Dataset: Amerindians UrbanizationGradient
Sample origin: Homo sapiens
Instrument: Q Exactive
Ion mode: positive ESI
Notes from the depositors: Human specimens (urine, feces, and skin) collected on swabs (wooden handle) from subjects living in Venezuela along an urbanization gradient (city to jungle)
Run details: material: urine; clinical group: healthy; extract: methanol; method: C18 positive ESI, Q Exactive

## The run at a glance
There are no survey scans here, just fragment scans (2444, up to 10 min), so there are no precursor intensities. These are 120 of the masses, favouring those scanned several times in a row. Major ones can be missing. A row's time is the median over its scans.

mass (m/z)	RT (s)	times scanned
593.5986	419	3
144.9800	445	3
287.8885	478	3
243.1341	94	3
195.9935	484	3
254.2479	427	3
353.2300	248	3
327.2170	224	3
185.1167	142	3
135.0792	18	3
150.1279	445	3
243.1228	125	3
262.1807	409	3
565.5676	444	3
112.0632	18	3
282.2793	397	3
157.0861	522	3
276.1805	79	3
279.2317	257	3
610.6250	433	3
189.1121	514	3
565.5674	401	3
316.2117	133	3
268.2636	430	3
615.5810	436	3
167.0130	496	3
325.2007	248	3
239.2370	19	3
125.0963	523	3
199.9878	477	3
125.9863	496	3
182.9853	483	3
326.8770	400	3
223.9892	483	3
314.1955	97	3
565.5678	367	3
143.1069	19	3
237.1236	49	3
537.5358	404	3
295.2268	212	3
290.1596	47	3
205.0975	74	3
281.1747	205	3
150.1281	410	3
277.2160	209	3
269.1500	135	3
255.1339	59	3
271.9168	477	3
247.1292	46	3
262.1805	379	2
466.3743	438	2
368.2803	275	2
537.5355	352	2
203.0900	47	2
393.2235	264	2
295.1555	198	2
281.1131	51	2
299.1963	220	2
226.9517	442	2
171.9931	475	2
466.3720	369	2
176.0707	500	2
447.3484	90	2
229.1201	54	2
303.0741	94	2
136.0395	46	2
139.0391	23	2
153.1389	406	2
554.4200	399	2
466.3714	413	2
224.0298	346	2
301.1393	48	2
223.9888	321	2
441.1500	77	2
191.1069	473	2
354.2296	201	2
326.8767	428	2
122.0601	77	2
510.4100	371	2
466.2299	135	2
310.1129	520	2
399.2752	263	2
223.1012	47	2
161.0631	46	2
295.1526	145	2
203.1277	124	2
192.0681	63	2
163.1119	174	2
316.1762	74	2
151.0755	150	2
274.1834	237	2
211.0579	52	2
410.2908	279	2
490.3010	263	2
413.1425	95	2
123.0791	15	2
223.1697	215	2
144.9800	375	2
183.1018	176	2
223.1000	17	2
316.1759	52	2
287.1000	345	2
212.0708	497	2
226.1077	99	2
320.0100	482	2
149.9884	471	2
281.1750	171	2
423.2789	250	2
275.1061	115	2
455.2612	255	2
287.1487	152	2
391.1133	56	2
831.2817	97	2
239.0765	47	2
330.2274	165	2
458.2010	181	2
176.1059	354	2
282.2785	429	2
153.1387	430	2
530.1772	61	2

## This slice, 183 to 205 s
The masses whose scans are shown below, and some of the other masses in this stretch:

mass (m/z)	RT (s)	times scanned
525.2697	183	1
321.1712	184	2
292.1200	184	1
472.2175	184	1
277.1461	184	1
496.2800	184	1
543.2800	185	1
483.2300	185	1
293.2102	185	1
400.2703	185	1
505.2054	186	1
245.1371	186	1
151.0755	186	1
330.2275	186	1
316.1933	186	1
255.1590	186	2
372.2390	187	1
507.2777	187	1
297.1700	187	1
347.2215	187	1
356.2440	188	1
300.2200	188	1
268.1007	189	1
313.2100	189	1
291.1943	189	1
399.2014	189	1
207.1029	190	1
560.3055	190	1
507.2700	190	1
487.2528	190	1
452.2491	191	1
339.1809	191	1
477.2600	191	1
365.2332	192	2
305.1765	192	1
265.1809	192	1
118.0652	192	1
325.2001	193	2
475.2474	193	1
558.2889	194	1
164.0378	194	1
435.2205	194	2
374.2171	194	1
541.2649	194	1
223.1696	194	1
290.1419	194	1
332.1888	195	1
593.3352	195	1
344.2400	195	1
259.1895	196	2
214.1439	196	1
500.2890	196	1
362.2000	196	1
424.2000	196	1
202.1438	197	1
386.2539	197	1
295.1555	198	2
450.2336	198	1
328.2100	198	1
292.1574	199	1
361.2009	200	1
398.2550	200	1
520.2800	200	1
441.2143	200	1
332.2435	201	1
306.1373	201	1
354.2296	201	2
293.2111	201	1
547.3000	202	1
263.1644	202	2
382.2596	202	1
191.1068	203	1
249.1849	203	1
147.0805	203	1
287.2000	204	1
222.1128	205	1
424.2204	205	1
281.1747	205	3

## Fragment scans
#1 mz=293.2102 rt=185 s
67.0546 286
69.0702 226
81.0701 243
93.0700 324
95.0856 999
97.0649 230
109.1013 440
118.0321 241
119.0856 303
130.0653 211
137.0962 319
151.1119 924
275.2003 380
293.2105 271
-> The ion is C18H29O3+.
Annotated peaks: 293.2105: C18H29O3+ precursor | 275.2003: C18H27O2+ loss of H2O | 151.1119: C10H15O+ loss of C8H14O2 | 137.0962: C9H13O+ loss of C9H16O2 | 119.0856: C9H11+ loss of C9H18O3 | 109.1013: C8H13+ loss of C10H16O3 | 97.0649: C6H9O+ loss of C12H20O2 | 95.0856: C7H11+ loss of C11H18O3 | 93.0700: C7H9+ | 81.0701: C6H9+ | 69.0702: C5H9+ | 67.0546: C5H7+

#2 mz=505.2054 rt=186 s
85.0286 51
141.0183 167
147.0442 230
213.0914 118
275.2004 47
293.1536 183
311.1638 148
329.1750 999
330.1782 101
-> C26H33O10+; most likely C26H32O10 as [M+H]+. No structure assigned.
Annotated peaks: 329.1750: C20H25O4+ loss of C6H8O6 | 311.1638: C20H23O3+ loss of C6H10O7 | 293.1536: C20H21O2+ | 275.2004: C18H27O2+ | 213.0914: C14H13O2+ | 147.0442: C9H7O2+ | 141.0183: C6H5O4+ | 85.0286: C4H5O2+

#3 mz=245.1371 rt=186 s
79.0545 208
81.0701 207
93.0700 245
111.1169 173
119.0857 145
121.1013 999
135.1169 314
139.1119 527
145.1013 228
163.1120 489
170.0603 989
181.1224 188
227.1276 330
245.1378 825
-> C12H21O5+; most likely C12H20O5 as [M+H]+. No structure assigned.
Structure candidates for C12H20O5 [M+H]+, most likely first: Pandangolide 1a, CC1CCCCCC(O)C(=O)C(O)CC(=O)O1 (9%) | 6-[5-(carboxymethyl)oxolan-2-yl]hexanoic acid, O=C(O)CCCCCC1CCC(CC(=O)O)O1 (5%) | O=C(O)CCCCCCCC1OC(=O)CC1O (3%) | something else (83%)
Annotated peaks: 245.1378: C12H21O5+ precursor | 227.1276: C12H19O4+ loss of H2O | 181.1224: C11H17O2+ loss of CH2O2 + H2O | 163.1120: C11H15O+ | 145.1013: C11H13+ | 139.1119: C9H15O+ loss of C3H6O4 | 135.1169: C10H15+ loss of C2H6O5 | 121.1013: C9H13+ loss of C3H8O5 | 119.0857: C9H11+ | 111.1169: C8H15+ loss of C4H6O5 | 93.0700: C7H9+ loss of C5H12O5 | 81.0701: C6H9+ loss of C6H12O5 | 79.0545: C6H7+ loss of C6H14O5

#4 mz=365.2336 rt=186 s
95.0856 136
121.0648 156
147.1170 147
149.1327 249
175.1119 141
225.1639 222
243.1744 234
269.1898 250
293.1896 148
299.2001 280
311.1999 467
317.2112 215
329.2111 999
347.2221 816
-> [M+H]+ of C21H32O5; a weak lead is Tetrahydrocortisone, CC12CCC(O)CC1CCC1C2C(=O)CC2(C)C1CCC2(O)C(=O)CO or something close to it. Class: Steroids and steroid derivatives.
Structure candidates for C21H32O5 [M+H]+, most likely first: Tetrahydrocortisone, CC12CCC(O)CC1CCC1C2C(=O)CC2(C)C1CCC2(O)C(=O)CO (44%) | 18-Hydroxy-11-dehydrotetrahydrocorticosterone, CC12CCC(O)CC1CCC1C2C(=O)CC2(CO)C(C(=O)CO)CCC12 (9%) | CC12C=CC(=O)CC1CCC1C2CCC2(C)C1C(O)CC2(O)C(O)CO (4%) | CC12C(=CC(=O)CC1O)CCC1C2CCC2(C)C1CCC2(O)C(O)CO (4%) | something else (39%)
Annotated peaks: 347.2221: C21H31O4+ loss of H2O | 329.2111: C21H29O3+ loss of 2 H2O | 317.2112: C20H29O3+ loss of CH4O2 | 311.1999: C21H27O2+ loss of 3 H2O | 299.2001: C20H27O2+ | 293.1896: C21H25O+ | 269.1898: C19H25O+ | 243.1744: C17H23O+ loss of C4H10O4 | 175.1119: C12H15O+ loss of C9H18O4 | 149.1327: C11H17+ | 147.1170: C11H15+ | 121.0648: C8H9O+ | 95.0856: C7H11+

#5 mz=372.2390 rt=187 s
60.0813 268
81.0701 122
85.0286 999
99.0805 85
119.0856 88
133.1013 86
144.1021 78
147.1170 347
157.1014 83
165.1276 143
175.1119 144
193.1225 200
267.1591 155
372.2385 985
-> Lipid: CAR 12:2;O2 (C19H33NO6, [M+H]+).
Annotated peaks: 372.2385: C19H34NO6+ precursor | 267.1591: C15H23O4+ loss of C4H11NO2 | 193.1225: C12H17O2+ loss of C7H17NO4 | 175.1119: C12H15O+ | 165.1276: C11H17O+ | 157.1014: C12H13+ | 147.1170: C11H15+ | 144.1021: C7H14NO2+ | 133.1013: C10H13+ | 119.0856: C9H11+ | 99.0805: C6H11O+ | 85.0286: C4H5O2+ | 81.0701: C6H9+ | 60.0813: C3H10N+

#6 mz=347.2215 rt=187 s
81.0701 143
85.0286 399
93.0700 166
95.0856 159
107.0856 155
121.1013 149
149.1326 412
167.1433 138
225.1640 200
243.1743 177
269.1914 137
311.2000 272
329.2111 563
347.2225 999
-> Elutes with scan 4, and together they fit one molecule, C21H32O5, as [M+H]+ there and [M+H-H2O]+ here. So this ion is probably C21H31O4+.
Annotated peaks: 347.2225: C21H31O4+ precursor | 329.2111: C21H29O3+ loss of H2O | 311.2000: C21H27O2+ loss of 2 H2O | 269.1914: C19H25O+ loss of C2H6O3 | 243.1743: C17H23O+ loss of C4H8O3 | 225.1640: C17H21+ loss of C4H10O4 | 167.1433: C11H19O+ loss of C10H12O3 | 149.1326: C11H17+ loss of C10H14O4 | 121.1013: C9H13+ | 107.0856: C8H11+ | 95.0856: C7H11+ | 93.0700: C7H9+ | 85.0286: C4H5O2+ | 81.0701: C6H9+

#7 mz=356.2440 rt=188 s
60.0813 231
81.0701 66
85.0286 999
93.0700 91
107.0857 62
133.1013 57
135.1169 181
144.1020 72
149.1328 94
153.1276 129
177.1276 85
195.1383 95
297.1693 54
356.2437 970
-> Level 3: CAR 12:2;O | C19H33NO5 | [M+H]+.
Annotated peaks: 356.2437: C19H34NO5+ precursor | 297.1693: C16H25O5+ loss of C3H9N | 195.1383: C12H19O2+ loss of C7H15NO3 | 177.1276: C12H17O+ loss of C7H17NO4 | 153.1276: C10H17O+ | 149.1328: C11H17+ | 144.1020: C7H14NO2+ | 135.1169: C10H15+ | 133.1013: C10H13+ | 107.0857: C8H11+ | 93.0700: C7H9+ | 85.0286: C4H5O2+ | 81.0701: C6H9+ | 60.0813: C3H10N+

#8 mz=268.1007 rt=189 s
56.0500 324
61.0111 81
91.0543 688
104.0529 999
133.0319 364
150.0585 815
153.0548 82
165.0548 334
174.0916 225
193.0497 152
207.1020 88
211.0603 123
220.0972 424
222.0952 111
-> C13H17NO3S, [M+H]+: C(C(=O)NC(CCSC)C(=O)O)c1ccccc1 or an isomer (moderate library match).
Annotated peaks: 222.0952: C12H16NOS+ loss of CH2O2 | 220.0972: C12H14NO3+ loss of CH4S | 174.0916: C11H12NO+ loss of C2H6O2S | 150.0585: C5H12NO2S+ loss of C8H6O | 133.0319: C5H9O2S+ loss of C8H9NO | 104.0529: C4H10NS+ loss of C9H8O3 | 91.0543: C7H7+ loss of C6H11NO3S | 61.0111: C2H5S+ | 56.0500: C3H6N+

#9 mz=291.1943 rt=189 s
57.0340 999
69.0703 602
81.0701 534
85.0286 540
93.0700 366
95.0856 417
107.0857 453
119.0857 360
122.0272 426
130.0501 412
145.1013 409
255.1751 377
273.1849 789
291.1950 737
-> The ion is C18H27O3+.
Annotated peaks: 291.1950: C18H27O3+ precursor | 273.1849: C18H25O2+ loss of H2O | 255.1751: C18H23O+ loss of 2 H2O | 145.1013: C11H13+ loss of C7H14O3 | 119.0857: C9H11+ loss of C9H16O3 | 107.0857: C8H11+ loss of C10H16O3 | 95.0856: C7H11+ loss of C11H16O3 | 93.0700: C7H9+ loss of C11H18O3 | 85.0286: C4H5O2+ | 81.0701: C6H9+ | 69.0703: C5H9+ | 57.0340: C3H5O+

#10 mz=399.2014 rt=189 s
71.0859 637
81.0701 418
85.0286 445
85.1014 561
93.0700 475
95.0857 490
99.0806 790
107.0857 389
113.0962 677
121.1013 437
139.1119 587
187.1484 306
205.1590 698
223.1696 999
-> The ion is C20H31O8+.
Annotated peaks: 223.1696: C14H23O2+ loss of C6H8O6 | 205.1590: C14H21O+ loss of C6H10O7 | 187.1484: C14H19+ | 139.1119: C9H15O+ | 121.1013: C9H13+ | 113.0962: C7H13O+ | 107.0857: C8H11+ | 99.0806: C6H11O+ | 95.0857: C7H11+ | 93.0700: C7H9+ | 85.1014: C6H13+ | 85.0286: C4H5O2+ | 81.0701: C6H9+ | 71.0859: C5H11+

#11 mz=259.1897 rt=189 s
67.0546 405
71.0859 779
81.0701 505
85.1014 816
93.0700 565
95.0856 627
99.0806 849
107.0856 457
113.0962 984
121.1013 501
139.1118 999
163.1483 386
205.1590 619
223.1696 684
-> Tentatively the lipid FA 14:1;O2 (C14H26O4, [M+H]+).
Annotated peaks: 223.1696: C14H23O2+ loss of 2 H2O | 205.1590: C14H21O+ loss of 3 H2O | 163.1483: C12H19+ | 139.1118: C9H15O+ loss of C5H12O3 | 121.1013: C9H13+ | 113.0962: C7H13O+ loss of C7H14O3 | 107.0856: C8H11+ | 99.0806: C6H11O+ loss of C8H16O3 | 95.0856: C7H11+ loss of C7H16O4 | 93.0700: C7H9+ | 85.1014: C6H13+ loss of C8H14O4 | 81.0701: C6H9+ loss of C8H18O4 | 71.0859: C5H11+ loss of C9H16O4 | 67.0546: C5H7+ loss of C9H20O4

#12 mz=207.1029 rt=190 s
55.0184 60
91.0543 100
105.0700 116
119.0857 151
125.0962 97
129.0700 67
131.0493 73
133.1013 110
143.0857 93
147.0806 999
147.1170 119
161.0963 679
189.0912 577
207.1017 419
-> Level 3: related to the [M+H]+ ion of Terrecyclic Acid, C=C1C(=O)CC2C3CCC(C(=O)O)C12CC3(C)C, with -C3H6 (-42.0470 Da). Likely C12H14O3, observed as [M+H]+. The formula is firmer than the structure.
Annotated peaks: 207.1017: C12H15O3+ precursor | 189.0912: C12H13O2+ loss of H2O | 161.0963: C11H13O+ loss of CH2O2 | 147.0806: C10H11O+ loss of C2H4O2 | 143.0857: C11H11+ loss of CH2O2 + H2O | 133.1013: C10H13+ loss of C2H2O3 | 131.0493: C9H7O+ loss of C3H8O2 | 129.0700: C10H9+ loss of C2H6O3 | 119.0857: C9H11+ loss of C3H4O3 | 105.0700: C8H9+ loss of C4H6O3 | 91.0543: C7H7+ loss of C5H8O3

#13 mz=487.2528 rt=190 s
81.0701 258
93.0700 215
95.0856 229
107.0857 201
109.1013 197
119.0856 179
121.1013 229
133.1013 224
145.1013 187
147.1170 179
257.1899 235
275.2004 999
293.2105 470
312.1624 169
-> The ion is C24H39O10+.
Annotated peaks: 293.2105: C18H29O3+ loss of C6H10O7 | 275.2004: C18H27O2+ | 257.1899: C18H25O+ | 147.1170: C11H15+ | 145.1013: C11H13+ | 133.1013: C10H13+ | 121.1013: C9H13+ | 119.0856: C9H11+ | 109.1013: C8H13+ | 107.0857: C8H11+ | 95.0856: C7H11+ | 93.0700: C7H9+ | 81.0701: C6H9+

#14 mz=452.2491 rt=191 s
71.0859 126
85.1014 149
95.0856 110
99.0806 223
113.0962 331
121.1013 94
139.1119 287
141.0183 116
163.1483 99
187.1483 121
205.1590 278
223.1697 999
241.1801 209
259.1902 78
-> C20H38NO10+; most likely C20H34O10 as [M+NH4]+. No structure assigned.
Annotated peaks: 259.1902: C14H27O4+ loss of C6H11NO6 | 241.1801: C14H25O3+ | 223.1697: C14H23O2+ | 205.1590: C14H21O+ | 187.1483: C14H19+ | 163.1483: C12H19+ | 141.0183: C6H5O4+ | 139.1119: C9H15O+ | 121.1013: C9H13+ | 113.0962: C7H13O+ | 99.0806: C6H11O+ | 95.0856: C7H11+ | 85.1014: C6H13+ | 71.0859: C5H11+

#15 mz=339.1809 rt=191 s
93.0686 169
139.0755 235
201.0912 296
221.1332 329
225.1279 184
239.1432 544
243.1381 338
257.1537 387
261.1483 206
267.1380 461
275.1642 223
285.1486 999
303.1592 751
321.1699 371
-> C18H27O6+; most likely C18H26O6 as [M+H]+. No structure assigned.
Annotated peaks: 321.1699: C18H25O5+ loss of H2O | 303.1592: C18H23O4+ loss of 2 H2O | 285.1486: C18H21O3+ loss of 3 H2O | 275.1642: C17H23O3+ loss of CH2O2 + H2O | 267.1380: C18H19O2+ | 261.1483: C16H21O3+ loss of C2H6O3 | 257.1537: C17H21O2+ | 243.1381: C16H19O2+ | 239.1432: C17H19O+ | 225.1279: C16H17O+ | 221.1332: C17H17+ | 139.0755: C8H11O2+

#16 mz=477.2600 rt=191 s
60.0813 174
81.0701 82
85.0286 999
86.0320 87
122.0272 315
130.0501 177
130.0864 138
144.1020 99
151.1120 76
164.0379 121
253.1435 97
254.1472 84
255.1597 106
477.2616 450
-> C22H41N2O7S+; most likely C22H40N2O7S as [M+H]+. No structure assigned.
Annotated peaks: 477.2616: C22H41N2O7S+ precursor | 255.1597: C14H23O4+ | 253.1435: C14H21O4+ | 164.0379: C5H10NO3S+ | 151.1120: C10H15O+ | 144.1020: C7H14NO2+ | 130.0864: C6H12NO2+ | 130.0501: C5H8NO3+ | 122.0272: C3H8NO2S+ | 85.0286: C4H5O2+ | 81.0701: C6H9+ | 60.0813: C3H10N+

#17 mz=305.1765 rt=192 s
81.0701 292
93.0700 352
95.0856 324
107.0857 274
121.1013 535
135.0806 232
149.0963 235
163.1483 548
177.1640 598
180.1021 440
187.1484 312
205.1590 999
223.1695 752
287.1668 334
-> Tentative composition C18H25O4+. This scan alone may not settle the call.
Structure candidates for C18H24O4 [M+H]+, most likely first: Estetrol, CC12CCC3c4ccc(O)cc4CCC3C1C(O)C(O)C2O (16%) | something else (84%)
Annotated peaks: 223.1695: C14H23O2+ loss of C4H2O2 | 205.1590: C14H21O+ loss of C4H4O3 | 187.1484: C14H19+ loss of C4H6O4 | 177.1640: C13H21+ loss of C5H4O4 | 163.1483: C12H19+ loss of C6H6O4 | 149.0963: C10H13O+ loss of C8H12O3 | 135.0806: C9H11O+ loss of C9H14O3 | 121.1013: C9H13+ loss of C9H12O4 | 107.0857: C8H11+ loss of C10H14O4 | 95.0856: C7H11+ | 93.0700: C7H9+ | 81.0701: C6H9+

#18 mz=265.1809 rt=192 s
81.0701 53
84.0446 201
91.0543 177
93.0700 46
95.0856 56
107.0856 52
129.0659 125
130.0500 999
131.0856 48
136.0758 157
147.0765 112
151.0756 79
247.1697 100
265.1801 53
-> Tentative composition C16H25O3+. Much of the strong signal is not assigned to this ion.

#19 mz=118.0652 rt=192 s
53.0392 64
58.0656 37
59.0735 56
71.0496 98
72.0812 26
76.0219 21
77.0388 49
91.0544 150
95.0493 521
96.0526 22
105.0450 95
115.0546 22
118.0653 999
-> The ion is C8H8N+.

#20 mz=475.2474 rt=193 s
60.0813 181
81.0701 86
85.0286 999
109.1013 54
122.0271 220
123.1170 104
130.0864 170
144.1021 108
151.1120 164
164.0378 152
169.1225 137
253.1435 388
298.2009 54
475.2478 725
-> C22H39N2O7S+; most likely C22H38N2O7S as [M+H]+. No structure assigned.
Structure candidates for C22H38N2O7S [M+H]+, most likely first: CCCCCC=CC(CC(=O)OC(CC(=O)[O-])C[N+](C)(C)C)SCC(NC(C)=O)C(=O)O (in silico) (15%) | something else (85%)
Annotated peaks: 475.2478: C22H39N2O7S+ precursor | 298.2009: C16H28NO4+ loss of C6H11NO3S | 253.1435: C14H21O4+ | 169.1225: C10H17O2+ | 164.0378: C5H10NO3S+ | 151.1120: C10H15O+ | 144.1021: C7H14NO2+ | 130.0864: C6H12NO2+ | 123.1170: C9H15+ | 122.0271: C3H8NO2S+ | 109.1013: C8H13+ | 85.0286: C4H5O2+ | 81.0701: C6H9+ | 60.0813: C3H10N+

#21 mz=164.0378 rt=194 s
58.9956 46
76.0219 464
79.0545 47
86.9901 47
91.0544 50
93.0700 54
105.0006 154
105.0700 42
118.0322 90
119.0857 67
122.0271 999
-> [M+H]+ of C5H9NO3S, probably N-acetyl-l-cysteine, CC(=O)NC(CS)C(=O)O. Class: Carboxylic acids and derivatives.
Structure candidates for C5H9NO3S [M+H]+, most likely first: N-acetyl-l-cysteine, CC(=O)NC(CS)C(=O)O (74%) | something else (26%)
Annotated peaks: 122.0271: C3H8NO2S+ loss of C2H2O | 118.0322: C4H8NOS+ loss of CH2O2 | 105.0006: C3H5O2S+ loss of C2H5NO | 86.9901: C3H3OS+ loss of C2H7NO2 | 76.0219: C2H6NS+ loss of C3H4O3 | 58.9956: C2H3S+ loss of C3H7NO3

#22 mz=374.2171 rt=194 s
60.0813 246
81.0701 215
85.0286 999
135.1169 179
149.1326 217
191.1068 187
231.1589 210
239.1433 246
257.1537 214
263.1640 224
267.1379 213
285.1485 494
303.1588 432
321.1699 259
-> The ion is C18H32NO7+.
Annotated peaks: 321.1699: C18H25O5+ loss of 2 H2O + NH3 | 303.1588: C18H23O4+ | 285.1485: C18H21O3+ | 263.1640: C16H23O3+ | 257.1537: C17H21O2+ | 239.1433: C17H19O+ | 231.1589: C12H23O4+ loss of C6H9NO3 | 191.1068: C12H15O2+ | 149.1326: C11H17+ | 135.1169: C10H15+ | 85.0286: C4H5O2+ | 81.0701: C6H9+

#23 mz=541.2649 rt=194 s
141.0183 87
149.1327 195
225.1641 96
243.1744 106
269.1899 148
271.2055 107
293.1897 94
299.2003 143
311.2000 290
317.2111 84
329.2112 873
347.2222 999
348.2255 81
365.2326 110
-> [M+H]+ of C27H40O11; a weak lead is CC12CCC(OC3OC(C(=O)O)C(O)C(O)C3O)CC1CCC1C2C(=O)CC2(C)C1CCC2(O)C(=O)CO or something close to it. Class: Steroids and steroid derivatives.
Structure candidates for C27H40O11 [M+H]+, most likely first: CC12CCC(OC3OC(C(=O)O)C(O)C(O)C3O)CC1CCC1C2C(=O)CC2(C)C1CCC2(O)C(=O)CO (33%) | CC12CCC(O)CC1CCC1C2C(=O)CC2(C)C1CCC2(O)C(=O)COC1OC(C(=O)O)C(O)C(O)C1O (23%) | something else (44%)
Annotated peaks: 365.2326: C21H33O5+ loss of C6H8O6 | 347.2222: C21H31O4+ loss of C6H10O7 | 329.2112: C21H29O3+ | 317.2111: C20H29O3+ | 311.2000: C21H27O2+ | 299.2003: C20H27O2+ | 293.1897: C21H25O+ | 271.2055: C19H27O+ | 269.1899: C19H25O+ | 243.1744: C17H23O+ | 225.1641: C17H21+ | 149.1327: C11H17+ | 141.0183: C6H5O4+

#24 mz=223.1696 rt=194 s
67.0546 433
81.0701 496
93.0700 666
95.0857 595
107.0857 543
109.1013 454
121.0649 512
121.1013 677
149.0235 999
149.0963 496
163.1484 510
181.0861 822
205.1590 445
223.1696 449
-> Comes out with scan 11, and the two masses fit one molecule, C14H26O4, as [M+H]+ there and [M+H-2H2O]+ here. The ion is then C14H23O2+.
Annotated peaks: 223.1696: C14H23O2+ precursor | 205.1590: C14H21O+ loss of H2O | 163.1484: C12H19+ loss of C2H4O2 | 149.0963: C10H13O+ loss of C4H10O | 121.1013: C9H13+ loss of C5H10O2 | 121.0649: C8H9O+ loss of C6H14O | 109.1013: C8H13+ loss of C6H10O2 | 107.0857: C8H11+ loss of C6H12O2 | 95.0857: C7H11+ loss of C7H12O2 | 93.0700: C7H9+ loss of C7H14O2 | 81.0701: C6H9+ loss of C8H14O2 | 67.0546: C5H7+ loss of C9H16O2

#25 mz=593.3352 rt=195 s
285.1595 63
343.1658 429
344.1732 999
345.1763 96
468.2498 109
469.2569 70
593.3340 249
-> C33H45N4O6+; most likely C33H44N4O6 as [M+H]+. No structure assigned. Class: Tetrapyrroles and derivatives.
Structure candidates for C33H44N4O6 [M+H]+, most likely first: CCC1=C(C)C(Cc2[nH]c(C=C3N=C(CC4NC(=O)C(C)C4CC)C(C)=C3CCC(=O)O)c(CCC(=O)O)c2C)NC1=O (in silico) (16%) | something else (84%)
Annotated peaks: 593.3340: C33H45N4O6+ precursor | 469.2569: C28H37O6+ loss of C5H8N4 | 468.2498: C26H34N3O5+ loss of C7H11NO | 344.1732: C19H24N2O4+• | 343.1658: C19H23N2O4+ | 285.1595: C17H21N2O2+

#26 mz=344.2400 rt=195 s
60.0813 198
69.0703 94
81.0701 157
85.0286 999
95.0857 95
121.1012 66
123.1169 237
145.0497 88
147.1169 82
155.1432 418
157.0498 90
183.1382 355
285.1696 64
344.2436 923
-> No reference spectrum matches. Formula: undetermined. Fragments with one fitting formula: 147.1169 C11H15+, 123.1169 C9H15+, 121.1012 C9H13+, 95.0857 C7H11+, 85.0286 C4H5O2+, 81.0701 C6H9+, 69.0703 C5H9+, 60.0813 C3H10N+.

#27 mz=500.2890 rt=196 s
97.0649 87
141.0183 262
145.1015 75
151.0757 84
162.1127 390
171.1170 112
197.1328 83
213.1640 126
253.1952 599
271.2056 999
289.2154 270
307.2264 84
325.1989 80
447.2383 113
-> The ion is C25H42NO9+. Class: Steroids and steroid derivatives.
Annotated peaks: 447.2383: C25H35O7+ loss of 2 H2O + NH3 | 307.2264: C19H31O3+ loss of C6H11NO6 | 289.2154: C19H29O2+ | 271.2056: C19H27O+ | 253.1952: C19H25+ | 213.1640: C16H21+ | 197.1328: C15H17+ | 171.1170: C13H15+ | 162.1127: C7H16NO3+ | 151.0757: C9H11O2+ | 145.1015: C11H13+ | 141.0183: C6H5O4+ | 97.0649: C6H9O+

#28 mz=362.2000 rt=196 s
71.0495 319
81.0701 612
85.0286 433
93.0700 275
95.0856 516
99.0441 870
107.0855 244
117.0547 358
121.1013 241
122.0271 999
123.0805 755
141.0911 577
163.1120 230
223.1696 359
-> Tentative composition C17H32NO5S+.
Annotated peaks: 223.1696: C14H23O2+ loss of C3H9NO3S | 163.1120: C11H15O+ | 141.0911: C8H13O2+ | 123.0805: C8H11O+ | 122.0271: C3H8NO2S+ | 121.1013: C9H13+ | 117.0547: C5H9O3+ | 107.0855: C8H11+ | 99.0441: C5H7O2+ | 95.0856: C7H11+ | 93.0700: C7H9+ | 85.0286: C4H5O2+ | 81.0701: C6H9+ | 71.0495: C4H7O+

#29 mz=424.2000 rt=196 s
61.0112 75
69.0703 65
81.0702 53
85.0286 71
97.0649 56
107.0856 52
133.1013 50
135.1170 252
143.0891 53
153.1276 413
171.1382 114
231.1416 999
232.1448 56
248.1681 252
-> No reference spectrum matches. Tentative formulas, best first: C18H34NO8S+, score 0.63. If right, neutral C18H30O8S, [M+NH4]+. If C18H34NO8S+: peaks explained: 248.1681 C12H26NO2S+, 231.1416 C12H23O2S+, 171.1382 C10H19O2+, 153.1276 C10H17O+, 143.0891 C8H15S+, 135.1170 C10H15+, 133.1013 C10H13+, 107.0856 C8H11+, 97.0649 C6H9O+, 85.0286 C4H5O2+, 81.0702 C6H9+, 69.0703 C5H9+, 61.0112 C2H5S+. Losses from the precursor: C6H8O6 to 248.1681.

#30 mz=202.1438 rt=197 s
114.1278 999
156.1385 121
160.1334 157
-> [M+H]+ of C10H19NO3, probably N-Acetylaminooctanoic acid, CCCCCCC(NC(C)=O)C(=O)O.
Structure candidates for C10H19NO3 [M+H]+, most likely first: N-Acetylaminooctanoic acid, CCCCCCC(NC(C)=O)C(=O)O (73%) | something else (27%)
Annotated peaks: 160.1334: C8H18NO2+ loss of C2H2O | 156.1385: C9H18NO+ loss of CH2O2 | 114.1278: C7H16N+ loss of C3H4O3

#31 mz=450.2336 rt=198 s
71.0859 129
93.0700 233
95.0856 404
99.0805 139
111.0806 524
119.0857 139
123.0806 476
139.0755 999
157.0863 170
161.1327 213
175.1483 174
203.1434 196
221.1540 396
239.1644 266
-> C20H36NO10+; most likely C20H32O10 as [M+NH4]+. No structure assigned.
Annotated peaks: 239.1644: C14H23O3+ | 221.1540: C14H21O2+ | 203.1434: C14H19O+ | 175.1483: C13H19+ | 161.1327: C12H17+ | 157.0863: C8H13O3+ | 139.0755: C8H11O2+ | 123.0806: C8H11O+ | 119.0857: C9H11+ | 111.0806: C7H11O+ | 99.0805: C6H11O+ | 95.0856: C7H11+ | 93.0700: C7H9+ | 71.0859: C5H11+

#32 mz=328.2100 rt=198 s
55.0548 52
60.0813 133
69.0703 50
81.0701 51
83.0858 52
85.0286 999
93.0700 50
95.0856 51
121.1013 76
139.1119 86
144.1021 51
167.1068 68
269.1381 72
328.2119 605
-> Tentative composition C17H30NO5+. This scan alone may not settle the call.
Annotated peaks: 328.2119: C17H30NO5+ precursor | 269.1381: C14H21O5+ loss of C3H9N | 167.1068: C10H15O2+ loss of C7H15NO3 | 144.1021: C7H14NO2+ loss of C10H16O3 | 139.1119: C9H15O+ loss of C8H15NO4 | 121.1013: C9H13+ | 95.0856: C7H11+ | 93.0700: C7H9+ | 85.0286: C4H5O2+ | 83.0858: C6H11+ | 81.0701: C6H9+ | 69.0703: C5H9+ | 60.0813: C3H10N+ | 55.0548: C4H7+

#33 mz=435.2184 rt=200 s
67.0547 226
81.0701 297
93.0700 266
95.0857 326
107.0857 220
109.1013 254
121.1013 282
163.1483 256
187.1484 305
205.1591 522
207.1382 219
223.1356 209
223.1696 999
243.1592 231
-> Comes out with scan 14, and the two masses fit one molecule, C20H34O10, as [M+NH4]+ there and [M+H]+ here. Going by this scan only: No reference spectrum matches. Tentative formulas, best first: C27H31O5+, score 0.17. Fragments with one fitting formula: 163.1483 C12H19+, 121.1013 C9H13+, 109.1013 C8H13+, 107.0857 C8H11+, 95.0857 C7H11+, 93.0700 C7H9+, 81.0701 C6H9+, 67.0547 C5H7+.

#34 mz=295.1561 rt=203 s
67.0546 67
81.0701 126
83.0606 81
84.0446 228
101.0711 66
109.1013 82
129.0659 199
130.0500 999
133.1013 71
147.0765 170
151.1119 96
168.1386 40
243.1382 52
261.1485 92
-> Tentative composition C16H23O5+. This scan alone may not settle the call. Much of the strong signal is not assigned to this ion.

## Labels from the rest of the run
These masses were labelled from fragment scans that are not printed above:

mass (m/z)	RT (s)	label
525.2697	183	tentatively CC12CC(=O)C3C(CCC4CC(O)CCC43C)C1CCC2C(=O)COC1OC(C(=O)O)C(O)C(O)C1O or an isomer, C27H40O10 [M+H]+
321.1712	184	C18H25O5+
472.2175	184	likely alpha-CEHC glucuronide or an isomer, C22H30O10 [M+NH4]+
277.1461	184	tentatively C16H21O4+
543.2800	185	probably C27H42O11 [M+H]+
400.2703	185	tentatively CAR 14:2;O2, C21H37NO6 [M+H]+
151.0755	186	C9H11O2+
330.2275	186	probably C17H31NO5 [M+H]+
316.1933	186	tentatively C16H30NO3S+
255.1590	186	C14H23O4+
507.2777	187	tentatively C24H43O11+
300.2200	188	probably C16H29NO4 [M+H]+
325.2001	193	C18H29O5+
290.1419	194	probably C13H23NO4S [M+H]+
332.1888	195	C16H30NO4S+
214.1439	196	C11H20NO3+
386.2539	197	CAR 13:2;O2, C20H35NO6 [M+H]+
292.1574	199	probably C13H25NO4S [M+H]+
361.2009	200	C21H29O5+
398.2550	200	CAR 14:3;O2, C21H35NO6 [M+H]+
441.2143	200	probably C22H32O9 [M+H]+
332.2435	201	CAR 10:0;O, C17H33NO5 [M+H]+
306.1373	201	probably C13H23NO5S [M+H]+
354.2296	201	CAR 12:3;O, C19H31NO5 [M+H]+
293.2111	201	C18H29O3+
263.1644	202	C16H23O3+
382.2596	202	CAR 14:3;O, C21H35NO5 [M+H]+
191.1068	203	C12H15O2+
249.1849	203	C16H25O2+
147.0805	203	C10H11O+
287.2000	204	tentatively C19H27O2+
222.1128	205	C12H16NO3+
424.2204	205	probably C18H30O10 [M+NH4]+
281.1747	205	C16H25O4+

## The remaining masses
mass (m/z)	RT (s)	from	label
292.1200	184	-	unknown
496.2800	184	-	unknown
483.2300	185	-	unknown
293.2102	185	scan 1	C18H29O3+
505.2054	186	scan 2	probably C26H32O10 [M+H]+
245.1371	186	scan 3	probably C12H20O5 [M+H]+
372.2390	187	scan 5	CAR 12:2;O2, C19H33NO6 [M+H]+
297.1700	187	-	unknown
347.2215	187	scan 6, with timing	probably [M+H-H2O]+ of the molecule that gives 365.2332 (tentatively Tetrahydrocortisone or an isomer)
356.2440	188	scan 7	CAR 12:2;O, C19H33NO5 [M+H]+
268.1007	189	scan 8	tentatively CSCCC(NC(=O)Cc1ccccc1)C(=O)O or an isomer, C13H17NO3S [M+H]+
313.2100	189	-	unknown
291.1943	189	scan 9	C18H27O3+
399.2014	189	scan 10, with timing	probably [M+H-2H2O]+ of the molecule that gives 452.2491 (C20H34O10)
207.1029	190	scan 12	probably C12H14O3 [M+H]+
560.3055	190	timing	probably [M+NH4]+ of the molecule that gives 543.2800 (C27H42O11)
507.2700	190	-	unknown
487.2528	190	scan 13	C24H39O10+
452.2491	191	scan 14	probably C20H34O10 [M+NH4]+
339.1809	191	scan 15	probably C18H26O6 [M+H]+
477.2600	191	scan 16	probably C22H40N2O7S [M+H]+
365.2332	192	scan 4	tentatively Tetrahydrocortisone or an isomer, C21H32O5 [M+H]+
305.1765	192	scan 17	tentatively C18H25O4+
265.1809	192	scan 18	tentatively C16H25O3+ (the spectrum may be mixed)
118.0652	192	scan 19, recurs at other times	probably C8H8N+ (perhaps background, or a peak's tail)
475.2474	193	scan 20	probably C22H38N2O7S [M+H]+
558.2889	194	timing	probably [M+NH4]+ of the molecule that gives 541.2649 (C27H40O11)
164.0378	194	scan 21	likely N-acetyl-l-cysteine, C5H9NO3S [M+H]+
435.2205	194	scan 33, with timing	probably [M+H]+ of the molecule that gives 452.2491 (C20H34O10)
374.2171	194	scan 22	C18H32NO7+
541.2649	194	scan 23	tentatively CC12CCC(OC3OC(C(=O)O)C(O)C(O)C3O)CC1CCC1C2C(=O)CC2(C)C1CCC2(O)C(=O)CO or an isomer, C27H40O11 [M+H]+
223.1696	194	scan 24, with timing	probably [M+H-2H2O]+ of the molecule that gives 259.1895 (tentatively FA 14:1;O2)
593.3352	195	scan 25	probably C33H44N4O6 [M+H]+
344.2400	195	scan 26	unknown
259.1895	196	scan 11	tentatively FA 14:1;O2, C14H26O4 [M+H]+
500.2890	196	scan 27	C25H42NO9+
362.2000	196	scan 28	tentatively C17H32NO5S+
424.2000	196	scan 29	unknown
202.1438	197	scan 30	likely N-Acetylaminooctanoic acid, C10H19NO3 [M+H]+
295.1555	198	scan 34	tentatively C16H23O5+ (the spectrum may be mixed)
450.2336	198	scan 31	probably C20H32O10 [M+NH4]+
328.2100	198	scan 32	tentatively C17H30NO5+
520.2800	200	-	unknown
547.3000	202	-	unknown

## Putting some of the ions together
- At 185 s, 2 masses probably come from one molecule, C27H42O11: 543.2800 [M+H]+ and 560.3055 [M+NH4]+.
- At 191 s, 3 masses probably come from one molecule, C20H34O10: 452.2491 [M+NH4]+, 435.2205 [M+H]+ and 399.2014 [M+H-2H2O]+.
- At 192 s, 2 masses probably come from one molecule, tentatively Tetrahydrocortisone or an isomer (C21H32O5): 365.2332 [M+H]+ and 347.2215 [M+H-H2O]+.
- At 194 s, 2 masses probably come from one molecule, tentatively CC12CCC(OC3OC(C(=O)O)C(O)C(O)C3O)CC1CCC1C2C(=O)CC2(C)C1CCC2(O)C(=O)CO or an isomer (C27H40O11): 541.2649 [M+H]+ and 558.2889 [M+NH4]+.
- At 196 s, 2 masses probably come from one molecule, tentatively FA 14:1;O2 (C14H26O4): 259.1895 [M+H]+ and 223.1696 [M+H-2H2O]+.